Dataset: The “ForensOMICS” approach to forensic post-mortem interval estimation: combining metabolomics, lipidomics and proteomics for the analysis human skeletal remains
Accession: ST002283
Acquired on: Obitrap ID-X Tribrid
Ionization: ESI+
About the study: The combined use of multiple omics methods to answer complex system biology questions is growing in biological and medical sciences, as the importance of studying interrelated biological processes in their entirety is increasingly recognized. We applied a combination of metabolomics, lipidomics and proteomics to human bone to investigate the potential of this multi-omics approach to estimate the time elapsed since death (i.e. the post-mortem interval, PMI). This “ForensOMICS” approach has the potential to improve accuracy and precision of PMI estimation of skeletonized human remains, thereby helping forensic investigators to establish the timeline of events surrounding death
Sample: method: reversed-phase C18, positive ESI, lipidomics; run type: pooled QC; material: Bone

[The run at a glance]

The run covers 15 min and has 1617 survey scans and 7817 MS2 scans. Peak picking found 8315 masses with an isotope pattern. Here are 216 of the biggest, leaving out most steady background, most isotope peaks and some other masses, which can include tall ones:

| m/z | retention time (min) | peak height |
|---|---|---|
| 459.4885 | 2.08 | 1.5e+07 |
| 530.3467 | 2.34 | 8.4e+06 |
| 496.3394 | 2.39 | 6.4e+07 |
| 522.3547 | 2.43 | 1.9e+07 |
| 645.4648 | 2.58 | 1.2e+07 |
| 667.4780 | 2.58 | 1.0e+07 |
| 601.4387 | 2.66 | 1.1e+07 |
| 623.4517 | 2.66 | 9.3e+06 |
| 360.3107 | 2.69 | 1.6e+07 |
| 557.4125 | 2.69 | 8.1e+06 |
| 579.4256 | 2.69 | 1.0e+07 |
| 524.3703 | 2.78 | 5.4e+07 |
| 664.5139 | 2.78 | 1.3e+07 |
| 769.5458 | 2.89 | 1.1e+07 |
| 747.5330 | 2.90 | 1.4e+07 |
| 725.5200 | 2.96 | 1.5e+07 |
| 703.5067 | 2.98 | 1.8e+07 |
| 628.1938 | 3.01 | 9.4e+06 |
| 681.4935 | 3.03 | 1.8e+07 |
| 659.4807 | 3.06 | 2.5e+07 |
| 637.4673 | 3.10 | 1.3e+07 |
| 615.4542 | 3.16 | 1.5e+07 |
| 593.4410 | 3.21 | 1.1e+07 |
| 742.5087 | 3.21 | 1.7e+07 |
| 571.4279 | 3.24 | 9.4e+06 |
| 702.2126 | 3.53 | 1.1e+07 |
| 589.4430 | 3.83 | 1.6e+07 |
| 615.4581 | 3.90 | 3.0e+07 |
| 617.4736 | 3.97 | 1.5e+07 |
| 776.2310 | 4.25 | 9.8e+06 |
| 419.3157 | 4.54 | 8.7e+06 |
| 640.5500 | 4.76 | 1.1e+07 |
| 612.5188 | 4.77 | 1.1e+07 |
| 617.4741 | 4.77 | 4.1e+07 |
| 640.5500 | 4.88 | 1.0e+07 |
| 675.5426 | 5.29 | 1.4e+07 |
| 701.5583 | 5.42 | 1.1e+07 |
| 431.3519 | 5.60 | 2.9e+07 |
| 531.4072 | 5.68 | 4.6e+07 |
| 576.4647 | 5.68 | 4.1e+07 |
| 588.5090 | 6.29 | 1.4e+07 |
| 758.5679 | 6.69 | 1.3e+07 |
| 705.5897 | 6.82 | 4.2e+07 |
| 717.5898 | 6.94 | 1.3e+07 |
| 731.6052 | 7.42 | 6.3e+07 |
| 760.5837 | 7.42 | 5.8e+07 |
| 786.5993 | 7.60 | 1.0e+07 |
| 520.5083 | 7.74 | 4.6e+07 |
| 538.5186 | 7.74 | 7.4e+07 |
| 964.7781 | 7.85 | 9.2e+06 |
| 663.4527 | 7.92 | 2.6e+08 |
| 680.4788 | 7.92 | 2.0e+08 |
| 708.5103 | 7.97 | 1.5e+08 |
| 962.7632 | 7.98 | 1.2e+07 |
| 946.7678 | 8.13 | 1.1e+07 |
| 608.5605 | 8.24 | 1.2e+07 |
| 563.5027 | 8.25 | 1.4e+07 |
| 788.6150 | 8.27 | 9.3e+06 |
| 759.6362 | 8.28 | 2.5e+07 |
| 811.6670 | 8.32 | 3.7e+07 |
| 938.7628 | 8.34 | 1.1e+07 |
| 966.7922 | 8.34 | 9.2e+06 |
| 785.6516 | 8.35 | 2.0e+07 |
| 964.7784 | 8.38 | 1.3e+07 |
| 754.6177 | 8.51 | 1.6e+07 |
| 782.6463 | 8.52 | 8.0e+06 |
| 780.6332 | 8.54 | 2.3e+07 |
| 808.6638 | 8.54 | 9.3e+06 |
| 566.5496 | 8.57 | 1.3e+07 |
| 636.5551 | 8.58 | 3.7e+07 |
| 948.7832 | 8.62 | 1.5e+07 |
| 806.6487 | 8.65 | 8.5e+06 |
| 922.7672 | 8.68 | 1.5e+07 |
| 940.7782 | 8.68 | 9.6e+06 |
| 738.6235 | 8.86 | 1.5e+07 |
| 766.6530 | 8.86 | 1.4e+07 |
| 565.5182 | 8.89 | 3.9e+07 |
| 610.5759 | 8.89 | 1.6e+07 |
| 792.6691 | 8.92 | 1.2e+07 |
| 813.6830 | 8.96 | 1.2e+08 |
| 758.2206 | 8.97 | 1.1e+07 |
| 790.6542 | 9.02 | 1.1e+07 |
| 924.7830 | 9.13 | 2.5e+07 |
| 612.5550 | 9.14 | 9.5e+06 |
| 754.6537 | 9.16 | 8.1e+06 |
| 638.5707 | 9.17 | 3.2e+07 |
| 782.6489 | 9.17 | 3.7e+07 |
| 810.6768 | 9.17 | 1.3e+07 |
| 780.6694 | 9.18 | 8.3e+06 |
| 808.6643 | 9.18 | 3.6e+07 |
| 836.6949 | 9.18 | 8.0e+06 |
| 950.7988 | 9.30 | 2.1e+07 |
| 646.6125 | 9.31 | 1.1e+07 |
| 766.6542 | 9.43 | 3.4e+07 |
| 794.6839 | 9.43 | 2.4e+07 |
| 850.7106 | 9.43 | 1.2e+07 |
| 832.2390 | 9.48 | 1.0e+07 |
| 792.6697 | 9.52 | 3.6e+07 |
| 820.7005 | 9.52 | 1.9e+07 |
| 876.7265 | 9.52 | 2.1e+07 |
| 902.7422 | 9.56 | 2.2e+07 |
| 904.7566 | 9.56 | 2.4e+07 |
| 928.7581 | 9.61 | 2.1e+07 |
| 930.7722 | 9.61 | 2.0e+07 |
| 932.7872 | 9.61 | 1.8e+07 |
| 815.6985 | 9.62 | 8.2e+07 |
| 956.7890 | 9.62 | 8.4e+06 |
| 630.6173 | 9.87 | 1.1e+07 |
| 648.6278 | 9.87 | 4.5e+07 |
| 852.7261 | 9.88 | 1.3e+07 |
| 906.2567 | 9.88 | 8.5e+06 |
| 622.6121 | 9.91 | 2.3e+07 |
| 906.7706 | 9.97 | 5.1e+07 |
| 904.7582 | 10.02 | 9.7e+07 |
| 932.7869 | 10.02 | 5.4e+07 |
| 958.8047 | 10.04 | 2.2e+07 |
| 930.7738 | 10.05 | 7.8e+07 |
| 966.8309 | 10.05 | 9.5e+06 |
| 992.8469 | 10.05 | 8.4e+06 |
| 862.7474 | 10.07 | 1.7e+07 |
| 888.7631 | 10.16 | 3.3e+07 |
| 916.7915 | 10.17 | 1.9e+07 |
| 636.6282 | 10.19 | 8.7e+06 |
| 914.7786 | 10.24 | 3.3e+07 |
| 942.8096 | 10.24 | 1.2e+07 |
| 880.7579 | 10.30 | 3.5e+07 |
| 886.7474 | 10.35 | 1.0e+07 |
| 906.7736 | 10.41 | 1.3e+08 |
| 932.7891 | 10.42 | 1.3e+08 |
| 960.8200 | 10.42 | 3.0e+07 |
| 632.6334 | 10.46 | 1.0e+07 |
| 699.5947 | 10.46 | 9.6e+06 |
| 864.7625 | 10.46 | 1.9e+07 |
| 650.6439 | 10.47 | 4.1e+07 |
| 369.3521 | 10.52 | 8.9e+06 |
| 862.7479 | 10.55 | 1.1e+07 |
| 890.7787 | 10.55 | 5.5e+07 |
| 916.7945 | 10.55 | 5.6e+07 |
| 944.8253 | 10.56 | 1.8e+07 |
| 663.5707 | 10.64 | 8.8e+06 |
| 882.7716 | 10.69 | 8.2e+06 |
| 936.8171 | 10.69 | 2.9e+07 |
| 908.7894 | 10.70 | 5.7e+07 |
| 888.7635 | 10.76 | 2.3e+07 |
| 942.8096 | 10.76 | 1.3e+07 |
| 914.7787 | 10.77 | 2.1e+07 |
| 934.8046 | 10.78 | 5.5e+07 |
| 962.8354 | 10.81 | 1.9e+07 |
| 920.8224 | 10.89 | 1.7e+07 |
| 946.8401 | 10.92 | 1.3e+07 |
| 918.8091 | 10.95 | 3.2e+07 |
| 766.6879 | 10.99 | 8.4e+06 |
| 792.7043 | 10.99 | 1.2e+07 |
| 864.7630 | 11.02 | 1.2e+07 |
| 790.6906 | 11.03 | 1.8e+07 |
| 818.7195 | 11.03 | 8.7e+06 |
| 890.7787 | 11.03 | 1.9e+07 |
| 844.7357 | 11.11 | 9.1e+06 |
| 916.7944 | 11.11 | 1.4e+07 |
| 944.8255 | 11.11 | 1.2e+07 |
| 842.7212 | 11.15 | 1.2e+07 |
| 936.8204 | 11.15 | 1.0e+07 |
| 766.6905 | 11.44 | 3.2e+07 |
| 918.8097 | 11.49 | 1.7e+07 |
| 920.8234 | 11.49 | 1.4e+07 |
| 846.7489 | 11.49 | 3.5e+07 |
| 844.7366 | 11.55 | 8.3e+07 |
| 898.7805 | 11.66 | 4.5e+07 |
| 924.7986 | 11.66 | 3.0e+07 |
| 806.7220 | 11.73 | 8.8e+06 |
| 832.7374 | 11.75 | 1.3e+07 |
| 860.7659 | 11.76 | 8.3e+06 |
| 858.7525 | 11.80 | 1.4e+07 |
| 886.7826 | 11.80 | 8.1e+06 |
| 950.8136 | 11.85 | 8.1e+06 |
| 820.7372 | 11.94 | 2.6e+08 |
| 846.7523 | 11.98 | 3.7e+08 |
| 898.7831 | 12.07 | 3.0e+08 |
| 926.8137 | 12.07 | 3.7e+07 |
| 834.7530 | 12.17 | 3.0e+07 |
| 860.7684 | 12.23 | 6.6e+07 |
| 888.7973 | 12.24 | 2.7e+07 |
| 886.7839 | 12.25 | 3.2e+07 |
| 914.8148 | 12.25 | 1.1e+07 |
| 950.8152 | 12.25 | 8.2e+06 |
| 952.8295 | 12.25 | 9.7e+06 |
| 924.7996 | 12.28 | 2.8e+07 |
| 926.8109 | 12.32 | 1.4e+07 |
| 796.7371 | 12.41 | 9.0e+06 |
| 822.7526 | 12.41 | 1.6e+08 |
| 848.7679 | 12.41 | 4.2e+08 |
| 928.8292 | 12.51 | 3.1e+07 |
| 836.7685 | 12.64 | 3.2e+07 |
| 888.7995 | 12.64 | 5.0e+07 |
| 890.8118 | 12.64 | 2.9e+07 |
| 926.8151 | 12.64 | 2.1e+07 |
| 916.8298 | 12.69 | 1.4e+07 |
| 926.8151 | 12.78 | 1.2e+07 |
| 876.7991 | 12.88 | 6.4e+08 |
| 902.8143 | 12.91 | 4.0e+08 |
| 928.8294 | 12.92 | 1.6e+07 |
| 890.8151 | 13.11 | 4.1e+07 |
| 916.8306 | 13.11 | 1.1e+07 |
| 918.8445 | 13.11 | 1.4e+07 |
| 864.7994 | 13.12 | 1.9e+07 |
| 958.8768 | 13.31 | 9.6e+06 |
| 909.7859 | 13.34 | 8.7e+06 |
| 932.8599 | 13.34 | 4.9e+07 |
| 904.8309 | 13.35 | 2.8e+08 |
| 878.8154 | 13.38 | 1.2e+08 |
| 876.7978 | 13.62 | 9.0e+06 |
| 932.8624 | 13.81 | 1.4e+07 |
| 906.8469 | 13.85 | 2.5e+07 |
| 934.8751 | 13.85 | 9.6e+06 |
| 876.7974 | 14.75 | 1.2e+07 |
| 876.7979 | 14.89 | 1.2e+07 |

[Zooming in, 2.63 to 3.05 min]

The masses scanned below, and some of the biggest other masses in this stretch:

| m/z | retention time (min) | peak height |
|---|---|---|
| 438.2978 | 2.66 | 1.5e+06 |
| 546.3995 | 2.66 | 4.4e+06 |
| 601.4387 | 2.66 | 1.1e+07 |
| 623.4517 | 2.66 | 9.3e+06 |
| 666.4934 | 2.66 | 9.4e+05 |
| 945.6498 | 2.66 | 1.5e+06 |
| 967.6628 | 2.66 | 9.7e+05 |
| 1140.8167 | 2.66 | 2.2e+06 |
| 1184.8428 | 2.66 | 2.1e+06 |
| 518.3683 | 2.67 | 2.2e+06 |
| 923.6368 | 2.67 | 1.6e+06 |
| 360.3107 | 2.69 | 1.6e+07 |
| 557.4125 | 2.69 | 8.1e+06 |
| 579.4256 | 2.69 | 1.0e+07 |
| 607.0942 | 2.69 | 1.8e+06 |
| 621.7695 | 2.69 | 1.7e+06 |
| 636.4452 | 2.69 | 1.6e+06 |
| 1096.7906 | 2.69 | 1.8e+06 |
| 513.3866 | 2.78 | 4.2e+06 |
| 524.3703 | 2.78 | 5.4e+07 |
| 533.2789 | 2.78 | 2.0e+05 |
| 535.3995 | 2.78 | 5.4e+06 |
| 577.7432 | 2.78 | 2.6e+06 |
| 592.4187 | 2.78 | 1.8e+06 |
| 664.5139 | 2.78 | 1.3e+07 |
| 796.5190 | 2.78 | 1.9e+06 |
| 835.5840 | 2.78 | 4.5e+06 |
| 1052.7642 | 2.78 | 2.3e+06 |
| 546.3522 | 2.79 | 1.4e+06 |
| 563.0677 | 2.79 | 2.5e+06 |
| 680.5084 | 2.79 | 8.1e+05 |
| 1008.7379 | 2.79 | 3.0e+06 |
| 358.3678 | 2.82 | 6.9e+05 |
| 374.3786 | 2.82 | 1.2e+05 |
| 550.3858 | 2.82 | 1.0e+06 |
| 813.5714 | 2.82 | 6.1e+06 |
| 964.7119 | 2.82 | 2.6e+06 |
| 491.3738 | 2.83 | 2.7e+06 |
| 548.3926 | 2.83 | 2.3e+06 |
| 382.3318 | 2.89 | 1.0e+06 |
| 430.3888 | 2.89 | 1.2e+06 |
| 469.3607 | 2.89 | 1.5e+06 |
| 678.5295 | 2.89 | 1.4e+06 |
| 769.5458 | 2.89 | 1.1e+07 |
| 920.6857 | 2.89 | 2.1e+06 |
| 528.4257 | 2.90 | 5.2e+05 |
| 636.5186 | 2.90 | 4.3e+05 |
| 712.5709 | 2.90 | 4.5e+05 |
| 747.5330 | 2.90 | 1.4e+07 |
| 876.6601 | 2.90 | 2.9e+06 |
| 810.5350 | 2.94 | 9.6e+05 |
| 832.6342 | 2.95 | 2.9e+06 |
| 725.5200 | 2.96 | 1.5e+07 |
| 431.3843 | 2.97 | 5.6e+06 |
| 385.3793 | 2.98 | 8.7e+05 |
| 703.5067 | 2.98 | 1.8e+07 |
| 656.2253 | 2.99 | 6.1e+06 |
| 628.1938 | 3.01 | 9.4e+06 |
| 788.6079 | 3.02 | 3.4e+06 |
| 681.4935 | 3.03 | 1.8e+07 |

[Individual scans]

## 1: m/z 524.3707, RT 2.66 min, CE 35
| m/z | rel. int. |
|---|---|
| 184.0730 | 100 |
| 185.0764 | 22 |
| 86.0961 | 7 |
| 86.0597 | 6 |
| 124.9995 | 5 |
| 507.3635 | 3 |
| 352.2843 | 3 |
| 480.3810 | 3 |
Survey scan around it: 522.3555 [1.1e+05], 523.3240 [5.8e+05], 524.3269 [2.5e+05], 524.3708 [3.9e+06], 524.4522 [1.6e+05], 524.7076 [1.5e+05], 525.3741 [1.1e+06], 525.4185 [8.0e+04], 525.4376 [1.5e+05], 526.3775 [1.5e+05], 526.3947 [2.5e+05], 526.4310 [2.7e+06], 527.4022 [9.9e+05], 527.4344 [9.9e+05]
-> The ion is C26H55NO7P+. (p = 1.00) Likely class: Glycerophospholipids.

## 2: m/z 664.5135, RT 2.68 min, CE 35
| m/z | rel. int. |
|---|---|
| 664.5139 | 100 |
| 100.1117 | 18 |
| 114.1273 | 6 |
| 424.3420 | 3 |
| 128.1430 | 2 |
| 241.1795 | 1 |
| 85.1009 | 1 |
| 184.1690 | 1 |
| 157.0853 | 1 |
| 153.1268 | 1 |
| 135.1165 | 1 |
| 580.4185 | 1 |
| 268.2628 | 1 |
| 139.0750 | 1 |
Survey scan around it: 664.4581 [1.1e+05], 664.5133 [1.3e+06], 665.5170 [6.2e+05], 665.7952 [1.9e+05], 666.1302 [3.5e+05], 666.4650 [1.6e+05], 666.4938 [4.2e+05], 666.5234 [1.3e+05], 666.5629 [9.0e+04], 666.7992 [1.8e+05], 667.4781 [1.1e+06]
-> Tentatively CCCC1OC(=O)C(CC)C2CCC(O2)C(C)C(C(CC)C2CCC(CC(CCC)N(C)C)O2)OC(=O)C(CC)C2CCC(O2)C1C or a related isomer (C39H69NO7, [M+H]+). (p = 0.52). Likely class: Macrolides and analogues.
Candidates for C39H69NO7 [M+H]+, with the chance of each:
- 0.18 CCCC1OC(=O)C(CC)C2CCC(O2)C(C)C(C(CC)C2CCC(CC(CCC)N(C)C)O2)OC(=O)C(CC)C2CCC(O2)C1C
- 0.82 none of these

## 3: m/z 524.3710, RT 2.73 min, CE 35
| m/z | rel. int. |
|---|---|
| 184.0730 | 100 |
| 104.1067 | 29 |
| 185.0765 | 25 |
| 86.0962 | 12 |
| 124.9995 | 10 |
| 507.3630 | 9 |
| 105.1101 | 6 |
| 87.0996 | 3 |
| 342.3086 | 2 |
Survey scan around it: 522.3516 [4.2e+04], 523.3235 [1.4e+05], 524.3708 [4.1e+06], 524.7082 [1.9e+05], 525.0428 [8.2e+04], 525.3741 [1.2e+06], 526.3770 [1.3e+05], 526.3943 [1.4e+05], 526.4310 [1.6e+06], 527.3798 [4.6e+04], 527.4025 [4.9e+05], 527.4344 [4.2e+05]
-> Fragments are those of a lysophosphatidylcholine. Mass fits LPC 18:0, C26H54NO7P, as [M+H]+. Branching and the place of the chain on the backbone are not determined.

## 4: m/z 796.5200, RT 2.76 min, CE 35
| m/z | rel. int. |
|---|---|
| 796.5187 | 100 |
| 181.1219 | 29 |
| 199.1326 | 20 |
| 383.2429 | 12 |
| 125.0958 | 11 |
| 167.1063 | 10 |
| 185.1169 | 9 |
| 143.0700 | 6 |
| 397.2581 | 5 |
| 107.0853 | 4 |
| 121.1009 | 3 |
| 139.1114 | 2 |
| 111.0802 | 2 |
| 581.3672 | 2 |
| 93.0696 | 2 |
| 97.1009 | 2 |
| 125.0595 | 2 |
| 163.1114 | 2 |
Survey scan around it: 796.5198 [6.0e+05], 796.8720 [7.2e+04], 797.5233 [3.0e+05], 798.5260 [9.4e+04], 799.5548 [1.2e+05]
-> Neutral formula C43H70O12 ([M+NH4]+); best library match Trinactin, SMILES CCC1CC2CCC(O2)C(C)C(=O)OC(CC)CC2CCC(O2)C(C)C(=O)OC(CC)CC2CCC(O2)C(C)C(=O)OC(C)CC2CCC(O2)C(C)C(=O)O1. (Phenylpropanoids and polyketides > Macrolides and analogues)

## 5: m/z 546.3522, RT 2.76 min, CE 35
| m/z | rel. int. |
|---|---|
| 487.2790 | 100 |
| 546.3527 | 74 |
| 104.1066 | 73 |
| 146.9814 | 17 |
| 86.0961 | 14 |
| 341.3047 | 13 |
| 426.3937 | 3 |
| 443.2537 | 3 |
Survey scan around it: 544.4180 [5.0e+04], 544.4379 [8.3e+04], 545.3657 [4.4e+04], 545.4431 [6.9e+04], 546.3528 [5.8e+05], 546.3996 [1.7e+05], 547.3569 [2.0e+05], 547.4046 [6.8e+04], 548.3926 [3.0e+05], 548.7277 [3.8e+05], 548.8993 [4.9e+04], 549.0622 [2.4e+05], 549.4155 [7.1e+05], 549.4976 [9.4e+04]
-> Comes out with scan 3, and together they fit one molecule, C26H54NO7P, as [M+H]+ there and [M+Na]+ here. Lipid LPC 18:0 (C26H54NO7P, [M+Na]+), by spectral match. Class: lysophosphatidylcholine.

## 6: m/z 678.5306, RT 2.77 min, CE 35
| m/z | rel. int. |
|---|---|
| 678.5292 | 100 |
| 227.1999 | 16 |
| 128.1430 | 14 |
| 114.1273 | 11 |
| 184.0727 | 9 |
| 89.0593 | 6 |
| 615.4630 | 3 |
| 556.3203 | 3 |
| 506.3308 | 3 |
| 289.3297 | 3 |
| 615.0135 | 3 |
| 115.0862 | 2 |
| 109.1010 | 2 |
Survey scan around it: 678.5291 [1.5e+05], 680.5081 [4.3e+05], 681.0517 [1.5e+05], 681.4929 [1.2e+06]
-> Fragments with one fitting formula: 128.1430 C8H18N+, 115.0862 C5H11N2O+, 114.1273 C7H16N+, 109.1010 C8H13+, 89.0593 C4H9O2+. Possible markers: 89.0593 (polyethylene glycol unit).

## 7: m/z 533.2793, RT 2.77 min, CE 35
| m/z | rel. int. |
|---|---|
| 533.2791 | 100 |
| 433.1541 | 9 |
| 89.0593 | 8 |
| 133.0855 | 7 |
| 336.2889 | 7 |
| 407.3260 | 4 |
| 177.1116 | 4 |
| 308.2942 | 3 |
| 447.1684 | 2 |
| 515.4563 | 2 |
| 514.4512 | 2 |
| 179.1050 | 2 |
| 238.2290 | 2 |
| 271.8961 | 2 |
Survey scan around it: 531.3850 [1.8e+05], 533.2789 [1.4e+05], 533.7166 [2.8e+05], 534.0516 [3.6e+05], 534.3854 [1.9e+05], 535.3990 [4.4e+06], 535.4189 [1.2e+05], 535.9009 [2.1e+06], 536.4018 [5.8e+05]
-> Best ion formula, uncertain: C35H37N2O3+. This scan alone may not settle the call. The spectrum may be mixed.

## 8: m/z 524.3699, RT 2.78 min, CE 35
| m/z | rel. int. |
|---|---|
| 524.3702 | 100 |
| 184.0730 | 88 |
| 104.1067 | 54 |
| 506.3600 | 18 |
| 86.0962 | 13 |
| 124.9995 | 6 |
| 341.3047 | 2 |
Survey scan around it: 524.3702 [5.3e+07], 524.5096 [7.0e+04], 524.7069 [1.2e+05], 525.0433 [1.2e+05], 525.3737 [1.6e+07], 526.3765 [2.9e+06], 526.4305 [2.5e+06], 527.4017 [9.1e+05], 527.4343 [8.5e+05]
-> Level 3: LPC 18:0 | C26H54NO7P | [M+H]+. The spectrum gives chain length, not branching or attachment site.

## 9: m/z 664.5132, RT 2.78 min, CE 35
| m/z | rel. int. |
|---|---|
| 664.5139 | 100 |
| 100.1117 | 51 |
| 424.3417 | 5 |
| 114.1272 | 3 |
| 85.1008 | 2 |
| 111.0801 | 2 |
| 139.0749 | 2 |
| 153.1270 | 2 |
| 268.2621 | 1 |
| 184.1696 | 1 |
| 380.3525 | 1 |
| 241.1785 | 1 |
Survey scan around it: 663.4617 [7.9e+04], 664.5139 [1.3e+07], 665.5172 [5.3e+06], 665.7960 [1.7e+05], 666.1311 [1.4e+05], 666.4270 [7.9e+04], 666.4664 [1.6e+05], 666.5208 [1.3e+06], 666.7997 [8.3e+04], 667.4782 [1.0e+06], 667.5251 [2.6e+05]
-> Tentatively CCCC1OC(=O)C(CC)C2CCC(O2)C(C)C(C(CC)C2CCC(CC(CCC)N(C)C)O2)OC(=O)C(CC)C2CCC(O2)C1C or a related isomer (C39H69NO7, [M+H]+). (p = 0.52). Likely class: Macrolides and analogues.
Candidates for C39H69NO7 [M+H]+, with the chance of each:
- 0.18 CCCC1OC(=O)C(CC)C2CCC(O2)C(C)C(C(CC)C2CCC(CC(CCC)N(C)C)O2)OC(=O)C(CC)C2CCC(O2)C1C
- 0.82 none of these

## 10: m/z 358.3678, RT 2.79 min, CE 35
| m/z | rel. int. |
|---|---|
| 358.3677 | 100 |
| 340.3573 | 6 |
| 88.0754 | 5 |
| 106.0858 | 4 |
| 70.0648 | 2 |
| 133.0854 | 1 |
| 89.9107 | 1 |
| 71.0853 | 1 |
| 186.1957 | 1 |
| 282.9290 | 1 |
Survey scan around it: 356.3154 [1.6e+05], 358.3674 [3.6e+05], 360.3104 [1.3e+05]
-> The ion is C22H48NO2+. (p = 1.00)

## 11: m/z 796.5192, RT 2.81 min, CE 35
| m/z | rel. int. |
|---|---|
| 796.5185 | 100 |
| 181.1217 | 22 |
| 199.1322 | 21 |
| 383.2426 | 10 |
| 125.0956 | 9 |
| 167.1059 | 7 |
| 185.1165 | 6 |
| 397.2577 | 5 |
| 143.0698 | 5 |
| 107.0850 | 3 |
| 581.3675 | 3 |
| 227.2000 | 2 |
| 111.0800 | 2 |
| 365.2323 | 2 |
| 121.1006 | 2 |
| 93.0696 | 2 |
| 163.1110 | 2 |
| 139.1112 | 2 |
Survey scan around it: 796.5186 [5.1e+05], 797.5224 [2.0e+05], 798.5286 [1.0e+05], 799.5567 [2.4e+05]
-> C43H70O12, [M+NH4]+: Trinactin or an isomer (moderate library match). CC1C(=O)OC(C)CC2CCC(O2)C(C)C(=O)OC(CC)CC2CCC(O2)C(C)C(=O)OC(CC)CC2CCC(O2)C(C)C(=O)OC(CC)CC2CCC1O2. Belongs to Phenylpropanoids and polyketides > Macrolides and analogues.

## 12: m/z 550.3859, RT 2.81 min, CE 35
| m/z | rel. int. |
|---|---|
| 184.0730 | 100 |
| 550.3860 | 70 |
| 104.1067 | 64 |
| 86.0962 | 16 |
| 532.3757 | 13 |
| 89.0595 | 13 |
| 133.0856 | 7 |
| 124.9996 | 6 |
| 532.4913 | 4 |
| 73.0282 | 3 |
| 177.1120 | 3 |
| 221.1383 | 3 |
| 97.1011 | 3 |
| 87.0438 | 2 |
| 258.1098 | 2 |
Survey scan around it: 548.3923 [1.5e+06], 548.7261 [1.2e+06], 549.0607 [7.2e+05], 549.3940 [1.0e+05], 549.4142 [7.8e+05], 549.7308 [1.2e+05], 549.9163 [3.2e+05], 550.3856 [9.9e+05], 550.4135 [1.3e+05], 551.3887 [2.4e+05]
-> lysophosphatidylcholine; LPC 20:1; C28H56NO7P; [M+H]+.

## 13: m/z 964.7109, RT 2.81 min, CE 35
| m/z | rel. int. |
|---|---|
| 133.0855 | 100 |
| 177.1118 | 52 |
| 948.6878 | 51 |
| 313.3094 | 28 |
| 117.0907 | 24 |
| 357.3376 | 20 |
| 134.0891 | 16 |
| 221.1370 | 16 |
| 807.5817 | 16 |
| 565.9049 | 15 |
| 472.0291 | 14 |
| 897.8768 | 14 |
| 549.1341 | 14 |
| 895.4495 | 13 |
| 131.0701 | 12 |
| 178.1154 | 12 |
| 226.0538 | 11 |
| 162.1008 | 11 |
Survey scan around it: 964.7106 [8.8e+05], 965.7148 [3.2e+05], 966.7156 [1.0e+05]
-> Likely formula C48H98O17 ([M+NH4]+, ion C48H102NO17+). (p = 0.92). Likely class: Organooxygen compounds.
Candidates for C48H98O17 [M+NH4]+, with the chance of each:
- 0.49 CCCCCCCCCCCCCCCCOCCOCCOCCOCCOCCOCCOCCOCCOCCOCCOCCOCCOCCOCCOCCOCCO
- 0.51 none of these

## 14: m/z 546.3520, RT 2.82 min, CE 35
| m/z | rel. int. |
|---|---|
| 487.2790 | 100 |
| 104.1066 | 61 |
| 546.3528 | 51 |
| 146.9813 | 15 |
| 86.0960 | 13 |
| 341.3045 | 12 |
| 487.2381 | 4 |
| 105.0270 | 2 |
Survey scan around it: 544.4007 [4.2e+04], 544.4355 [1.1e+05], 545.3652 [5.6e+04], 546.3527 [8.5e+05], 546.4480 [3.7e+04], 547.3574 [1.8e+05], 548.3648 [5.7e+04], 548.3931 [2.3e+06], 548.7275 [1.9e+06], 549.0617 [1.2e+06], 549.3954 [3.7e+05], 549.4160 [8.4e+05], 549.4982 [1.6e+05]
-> Appears at about the same time as scan 3, and together they fit one molecule, C26H54NO7P, as [M+H]+ there and [M+Na]+ here. Lipid LPC 18:0 (C26H54NO7P, [M+Na]+), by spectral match. Belongs to lysophosphatidylcholine.

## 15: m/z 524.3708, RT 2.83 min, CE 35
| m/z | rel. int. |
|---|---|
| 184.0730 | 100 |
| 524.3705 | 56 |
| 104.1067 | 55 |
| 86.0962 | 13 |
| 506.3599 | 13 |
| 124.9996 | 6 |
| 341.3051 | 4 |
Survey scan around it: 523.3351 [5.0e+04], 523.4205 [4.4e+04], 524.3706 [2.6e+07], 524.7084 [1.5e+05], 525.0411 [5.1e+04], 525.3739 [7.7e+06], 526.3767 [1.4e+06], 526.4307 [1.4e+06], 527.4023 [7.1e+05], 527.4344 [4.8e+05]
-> Lipid: LPC 18:0 (C26H54NO7P, [M+H]+). Branching and the place of the chain on the backbone are not determined.

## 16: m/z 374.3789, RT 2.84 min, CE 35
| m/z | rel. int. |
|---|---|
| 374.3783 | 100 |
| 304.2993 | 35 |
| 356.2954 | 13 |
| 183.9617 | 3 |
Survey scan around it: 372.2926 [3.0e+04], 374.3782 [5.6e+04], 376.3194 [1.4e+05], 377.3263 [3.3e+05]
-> The ion is C26H48N+. (p = 0.96). Likely class: Pyridines and derivatives. This scan alone may not settle the call.
Candidates for C26H48N [M]+, with the chance of each:
- 0.11 3,5-dioctyl-1-pentylpyridin-1-ium, CCCCCCCCc1cc(CCCCCCCC)c[n+](CCCCC)c1
- 0.04 3,4-dioctyl-1-pentylpyridin-1-ium, CCCCCCCCc1cc[n+](CCCCC)cc1CCCCCCCC
- 0.03 4-hexadecyl-1-pentylpyridin-1-ium, CCCCCCCCCCCCCCCCc1cc[n+](CCCCC)cc1
- 0.82 none of these

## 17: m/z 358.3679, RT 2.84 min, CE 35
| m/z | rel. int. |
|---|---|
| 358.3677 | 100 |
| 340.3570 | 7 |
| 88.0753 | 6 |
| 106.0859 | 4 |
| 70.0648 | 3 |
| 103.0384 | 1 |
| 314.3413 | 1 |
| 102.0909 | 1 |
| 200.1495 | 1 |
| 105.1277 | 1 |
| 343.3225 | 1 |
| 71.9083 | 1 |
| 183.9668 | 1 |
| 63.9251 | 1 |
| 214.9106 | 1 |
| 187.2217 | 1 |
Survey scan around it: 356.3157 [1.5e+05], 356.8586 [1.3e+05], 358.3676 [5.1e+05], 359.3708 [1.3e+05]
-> The ion is C22H48NO2+. (p = 1.00)

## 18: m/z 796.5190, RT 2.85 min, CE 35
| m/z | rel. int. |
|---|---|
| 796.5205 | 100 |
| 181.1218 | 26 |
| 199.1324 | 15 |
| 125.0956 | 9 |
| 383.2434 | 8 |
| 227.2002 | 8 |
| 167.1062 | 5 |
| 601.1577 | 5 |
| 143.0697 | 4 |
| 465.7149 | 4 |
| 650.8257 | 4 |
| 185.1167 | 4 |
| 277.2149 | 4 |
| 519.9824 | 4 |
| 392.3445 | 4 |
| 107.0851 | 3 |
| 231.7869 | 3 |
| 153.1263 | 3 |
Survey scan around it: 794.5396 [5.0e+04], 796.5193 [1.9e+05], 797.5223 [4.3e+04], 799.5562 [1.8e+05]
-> The ion is C43H74NO12+. (p = 0.99)

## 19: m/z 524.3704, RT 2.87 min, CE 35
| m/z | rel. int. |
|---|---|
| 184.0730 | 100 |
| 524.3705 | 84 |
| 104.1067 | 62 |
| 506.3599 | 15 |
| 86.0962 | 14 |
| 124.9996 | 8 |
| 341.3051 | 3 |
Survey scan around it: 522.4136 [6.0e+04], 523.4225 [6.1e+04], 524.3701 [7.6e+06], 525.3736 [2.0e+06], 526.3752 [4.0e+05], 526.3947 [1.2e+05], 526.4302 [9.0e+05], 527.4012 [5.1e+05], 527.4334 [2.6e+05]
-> lysophosphatidylcholine; LPC 18:0; C26H54NO7P; [M+H]+.

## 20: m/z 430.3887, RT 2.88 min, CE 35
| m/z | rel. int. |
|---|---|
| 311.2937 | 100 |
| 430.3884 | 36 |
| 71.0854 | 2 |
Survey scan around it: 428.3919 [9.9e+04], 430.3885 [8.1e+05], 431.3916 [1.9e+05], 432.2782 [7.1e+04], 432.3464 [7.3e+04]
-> The ion is C25H52NO4+. (p = 0.93) Likely class: Fatty Acyls.

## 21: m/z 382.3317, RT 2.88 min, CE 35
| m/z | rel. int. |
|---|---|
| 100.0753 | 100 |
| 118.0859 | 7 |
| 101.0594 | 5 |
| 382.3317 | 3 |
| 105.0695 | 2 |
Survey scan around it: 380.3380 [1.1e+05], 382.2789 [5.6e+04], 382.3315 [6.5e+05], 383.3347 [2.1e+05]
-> Lipid FA 18:1 amide of valine (C23H43NO3, [M+H]+); chains and positions are not fixed. (p = 0.91)

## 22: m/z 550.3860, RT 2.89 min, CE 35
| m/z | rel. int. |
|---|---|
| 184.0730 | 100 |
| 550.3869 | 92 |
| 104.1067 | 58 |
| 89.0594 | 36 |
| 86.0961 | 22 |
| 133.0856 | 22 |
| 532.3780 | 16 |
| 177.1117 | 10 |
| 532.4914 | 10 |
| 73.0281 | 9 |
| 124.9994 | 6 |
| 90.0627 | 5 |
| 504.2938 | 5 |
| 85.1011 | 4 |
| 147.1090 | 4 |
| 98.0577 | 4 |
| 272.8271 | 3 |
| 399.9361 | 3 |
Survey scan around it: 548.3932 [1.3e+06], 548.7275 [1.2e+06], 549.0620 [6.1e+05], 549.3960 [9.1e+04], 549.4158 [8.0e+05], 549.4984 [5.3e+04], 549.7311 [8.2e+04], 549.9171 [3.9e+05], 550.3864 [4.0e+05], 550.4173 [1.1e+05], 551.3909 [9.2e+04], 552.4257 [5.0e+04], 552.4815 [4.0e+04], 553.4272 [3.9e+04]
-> Lipid LPC 20:1 (C28H56NO7P, [M+H]+); chains and positions are not fixed. (p = 0.92)

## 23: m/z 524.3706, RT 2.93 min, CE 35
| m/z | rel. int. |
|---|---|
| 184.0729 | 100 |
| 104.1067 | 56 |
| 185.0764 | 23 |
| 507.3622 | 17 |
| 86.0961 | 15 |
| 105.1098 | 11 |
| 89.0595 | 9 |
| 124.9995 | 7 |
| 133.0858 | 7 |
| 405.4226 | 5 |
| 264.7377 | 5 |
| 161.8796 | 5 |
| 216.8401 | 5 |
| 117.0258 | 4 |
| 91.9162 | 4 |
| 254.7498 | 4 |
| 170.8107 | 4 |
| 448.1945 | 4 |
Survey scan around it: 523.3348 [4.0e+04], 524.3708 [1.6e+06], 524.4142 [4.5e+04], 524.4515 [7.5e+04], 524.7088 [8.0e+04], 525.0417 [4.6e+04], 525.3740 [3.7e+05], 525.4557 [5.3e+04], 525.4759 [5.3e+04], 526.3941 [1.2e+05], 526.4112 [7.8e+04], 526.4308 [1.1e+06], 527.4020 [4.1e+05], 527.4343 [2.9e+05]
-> [M+H]+ of LPC 18:0, C26H54NO7P (rule-based lipid annotation). Branching and the place of the chain on the backbone are not determined.

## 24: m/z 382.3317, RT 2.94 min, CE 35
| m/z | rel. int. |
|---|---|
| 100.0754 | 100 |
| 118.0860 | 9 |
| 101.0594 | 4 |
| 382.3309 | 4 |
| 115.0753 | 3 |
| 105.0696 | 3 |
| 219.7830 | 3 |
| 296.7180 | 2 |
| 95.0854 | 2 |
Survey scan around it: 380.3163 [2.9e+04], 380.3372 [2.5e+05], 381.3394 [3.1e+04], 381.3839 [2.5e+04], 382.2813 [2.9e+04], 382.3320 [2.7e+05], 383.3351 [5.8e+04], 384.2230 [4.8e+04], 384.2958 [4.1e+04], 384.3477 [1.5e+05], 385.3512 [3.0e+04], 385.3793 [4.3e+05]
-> Lipid FA 18:1 amide of valine (C23H43NO3, [M+H]+); chains and positions are not fixed. (p = 0.90)

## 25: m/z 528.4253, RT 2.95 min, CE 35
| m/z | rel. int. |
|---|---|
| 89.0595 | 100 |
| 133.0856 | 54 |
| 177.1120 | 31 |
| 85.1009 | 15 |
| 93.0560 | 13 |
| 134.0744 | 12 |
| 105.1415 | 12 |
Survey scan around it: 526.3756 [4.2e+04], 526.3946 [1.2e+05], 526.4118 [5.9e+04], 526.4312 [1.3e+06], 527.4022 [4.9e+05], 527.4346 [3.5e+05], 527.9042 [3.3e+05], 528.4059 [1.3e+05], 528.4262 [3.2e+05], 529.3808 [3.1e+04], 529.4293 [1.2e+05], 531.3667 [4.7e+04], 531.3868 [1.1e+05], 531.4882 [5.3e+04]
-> Fragments with one fitting formula: 133.0856 C6H13O3+, 89.0595 C4H9O2+, 85.1009 C6H13+. Possible markers: 133.0856 (polyethylene glycol unit), 89.0595 (polyethylene glycol unit). Formula candidates: C30H58NO6+ 0.90. The spectrum may be mixed.

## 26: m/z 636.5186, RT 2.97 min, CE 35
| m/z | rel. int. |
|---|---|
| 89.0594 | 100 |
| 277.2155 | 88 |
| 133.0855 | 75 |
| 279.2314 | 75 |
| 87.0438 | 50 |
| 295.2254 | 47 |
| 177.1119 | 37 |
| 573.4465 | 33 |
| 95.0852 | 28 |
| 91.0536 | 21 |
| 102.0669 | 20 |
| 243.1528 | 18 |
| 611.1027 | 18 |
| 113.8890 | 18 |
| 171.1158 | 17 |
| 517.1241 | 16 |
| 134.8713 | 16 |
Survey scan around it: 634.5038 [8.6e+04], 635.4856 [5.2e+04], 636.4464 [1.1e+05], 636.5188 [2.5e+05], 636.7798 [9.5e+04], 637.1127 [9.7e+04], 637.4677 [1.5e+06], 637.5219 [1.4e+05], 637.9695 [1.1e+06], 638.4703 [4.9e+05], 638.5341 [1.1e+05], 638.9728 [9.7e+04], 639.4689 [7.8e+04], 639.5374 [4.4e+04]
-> Best ion formula, uncertain: C38H70NO6+. (p = 0.56) The spectrum may be mixed.

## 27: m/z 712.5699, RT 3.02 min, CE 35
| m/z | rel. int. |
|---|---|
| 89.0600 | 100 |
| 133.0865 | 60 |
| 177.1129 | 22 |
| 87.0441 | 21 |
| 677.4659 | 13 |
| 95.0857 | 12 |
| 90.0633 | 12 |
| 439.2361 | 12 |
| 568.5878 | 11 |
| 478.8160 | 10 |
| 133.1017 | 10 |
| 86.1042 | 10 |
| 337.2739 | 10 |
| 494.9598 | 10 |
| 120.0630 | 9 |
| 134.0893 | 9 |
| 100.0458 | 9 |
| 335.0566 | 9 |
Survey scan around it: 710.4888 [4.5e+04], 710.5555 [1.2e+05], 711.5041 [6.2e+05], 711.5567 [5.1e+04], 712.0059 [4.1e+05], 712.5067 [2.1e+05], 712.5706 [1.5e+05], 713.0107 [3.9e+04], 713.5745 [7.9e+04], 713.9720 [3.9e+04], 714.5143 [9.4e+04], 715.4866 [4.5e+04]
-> Fragments with one fitting formula: 95.0857 C7H11+, 89.0600 C4H9O2+, 87.0441 C4H7O2+. Possible markers: 89.0600 (polyethylene glycol unit). The spectrum may be mixed.

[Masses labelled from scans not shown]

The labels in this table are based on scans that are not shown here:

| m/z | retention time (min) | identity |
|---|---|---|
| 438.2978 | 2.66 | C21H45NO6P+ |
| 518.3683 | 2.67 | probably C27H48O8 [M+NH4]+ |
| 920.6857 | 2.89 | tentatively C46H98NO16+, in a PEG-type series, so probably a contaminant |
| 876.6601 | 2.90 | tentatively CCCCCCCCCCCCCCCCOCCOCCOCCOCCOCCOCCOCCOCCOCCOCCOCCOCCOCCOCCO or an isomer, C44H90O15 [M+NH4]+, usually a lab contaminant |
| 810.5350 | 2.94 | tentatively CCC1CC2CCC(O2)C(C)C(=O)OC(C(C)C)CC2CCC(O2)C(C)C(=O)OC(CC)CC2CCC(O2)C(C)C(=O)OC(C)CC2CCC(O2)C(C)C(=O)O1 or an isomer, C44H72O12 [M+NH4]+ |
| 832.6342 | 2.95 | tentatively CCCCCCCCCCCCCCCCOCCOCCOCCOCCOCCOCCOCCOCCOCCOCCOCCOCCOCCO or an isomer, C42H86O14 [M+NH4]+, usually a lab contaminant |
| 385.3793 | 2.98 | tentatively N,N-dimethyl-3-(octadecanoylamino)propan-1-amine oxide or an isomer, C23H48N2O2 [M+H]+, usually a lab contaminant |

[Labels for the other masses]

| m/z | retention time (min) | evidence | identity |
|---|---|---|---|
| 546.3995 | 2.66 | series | likely a PEG-type polymer or detergent, in a series 44.026 Da apart in neutral mass |
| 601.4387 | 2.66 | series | likely a PEG-type polymer or detergent, in a series 44.026 Da apart in neutral mass |
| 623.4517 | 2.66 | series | likely a PEG-type polymer or detergent, in a series 44.026 Da apart in neutral mass |
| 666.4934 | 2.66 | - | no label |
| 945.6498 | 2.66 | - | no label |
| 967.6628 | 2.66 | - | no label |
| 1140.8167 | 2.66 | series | likely a PEG-type polymer or detergent, in a series 44.026 Da apart in neutral mass |
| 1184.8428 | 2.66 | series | likely a PEG-type polymer or detergent, in a series 44.026 Da apart in neutral mass |
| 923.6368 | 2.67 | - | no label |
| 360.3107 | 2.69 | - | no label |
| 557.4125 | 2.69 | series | likely a PEG-type polymer or detergent, in a series 44.026 Da apart in neutral mass |
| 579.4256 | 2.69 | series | likely a PEG-type polymer or detergent, in a series 44.026 Da apart in neutral mass |
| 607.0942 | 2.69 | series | likely a PEG-type polymer or detergent, in a series 44.026 Da apart in neutral mass |
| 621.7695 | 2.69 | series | likely a PEG-type polymer or detergent, in a series 44.026 Da apart in neutral mass |
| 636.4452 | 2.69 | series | likely a PEG-type polymer or detergent, in a series 44.026 Da apart in neutral mass |
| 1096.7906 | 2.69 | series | likely a PEG-type polymer or detergent, in a series 44.026 Da apart in neutral mass |
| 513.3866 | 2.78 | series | likely a PEG-type polymer or detergent, in a series 44.026 Da apart in neutral mass |
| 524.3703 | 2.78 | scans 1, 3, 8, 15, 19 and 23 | LPC 18:0, C26H54NO7P [M+H]+ |
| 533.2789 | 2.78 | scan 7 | tentatively C35H37N2O3+ (the spectrum may be mixed) |
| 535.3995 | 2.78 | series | likely a PEG-type polymer or detergent, in a series 44.026 Da apart in neutral mass |
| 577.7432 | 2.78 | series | likely a PEG-type polymer or detergent, in a series 44.026 Da apart in neutral mass |
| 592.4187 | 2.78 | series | likely a PEG-type polymer or detergent, in a series 44.026 Da apart in neutral mass |
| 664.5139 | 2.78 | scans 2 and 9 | tentatively CCCC1OC(=O)C(CC)C2CCC(O2)C(C)C(C(CC)C2CCC(CC(CCC)N(C)C)O2)OC(=O)C(CC)C2CCC(O2)C1C or an isomer, C39H69NO7 [M+H]+ |
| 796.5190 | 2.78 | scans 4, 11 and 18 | putatively Trinactin, C43H70O12 [M+NH4]+ |
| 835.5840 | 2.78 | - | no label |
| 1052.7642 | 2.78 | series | likely a PEG-type polymer or detergent, in a series 44.026 Da apart in neutral mass |
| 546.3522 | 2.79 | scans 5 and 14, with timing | probably [M+Na]+ of the molecule that gives 524.3703 (LPC 18:0) |
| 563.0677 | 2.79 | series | likely a PEG-type polymer or detergent, in a series 44.026 Da apart in neutral mass |
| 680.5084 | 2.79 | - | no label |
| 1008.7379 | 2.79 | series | likely a PEG-type polymer or detergent, in a series 44.026 Da apart in neutral mass |
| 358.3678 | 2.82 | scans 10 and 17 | C22H48NO2+ |
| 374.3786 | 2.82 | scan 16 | probably C26H48N+ |
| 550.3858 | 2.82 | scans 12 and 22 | LPC 20:1, C28H56NO7P [M+H]+ |
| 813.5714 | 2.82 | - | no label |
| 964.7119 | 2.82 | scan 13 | probably C48H98O17 [M+NH4]+, in a PEG-type series, so probably a contaminant |
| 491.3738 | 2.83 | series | likely a PEG-type polymer or detergent, in a series 44.026 Da apart in neutral mass |
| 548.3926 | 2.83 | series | likely a PEG-type polymer or detergent, in a series 44.026 Da apart in neutral mass |
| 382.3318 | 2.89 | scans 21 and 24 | FA 18:1 amide of valine, C23H43NO3 [M+H]+ |
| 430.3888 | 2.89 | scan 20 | C25H52NO4+ |
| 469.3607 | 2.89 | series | likely a PEG-type polymer or detergent, in a series 44.026 Da apart in neutral mass |
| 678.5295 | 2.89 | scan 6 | no label |
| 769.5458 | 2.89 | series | likely a PEG-type polymer or detergent, in a series 44.026 Da apart in neutral mass |
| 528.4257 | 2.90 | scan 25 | no label |
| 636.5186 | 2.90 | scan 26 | tentatively C38H70NO6+ (the spectrum may be mixed) |
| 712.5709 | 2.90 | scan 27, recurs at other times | no label (perhaps background, or a peak's tail) |
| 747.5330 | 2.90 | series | likely a PEG-type polymer or detergent, in a series 44.026 Da apart in neutral mass |
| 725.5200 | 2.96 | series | likely a PEG-type polymer or detergent, in a series 44.026 Da apart in neutral mass |
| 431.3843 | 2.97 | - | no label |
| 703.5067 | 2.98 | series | likely a PEG-type polymer or detergent, in a series 44.026 Da apart in neutral mass |
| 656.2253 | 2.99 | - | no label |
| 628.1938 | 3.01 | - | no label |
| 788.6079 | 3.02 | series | likely a PEG-type polymer or detergent, in a series 44.026 Da apart in neutral mass |
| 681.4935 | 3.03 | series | likely a PEG-type polymer or detergent, in a series 44.026 Da apart in neutral mass |

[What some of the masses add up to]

- At 2.78 min, 2 masses probably come from one molecule, LPC 18:0 (C26H54NO7P): 524.3703 [M+H]+ and 546.3522 [M+Na]+.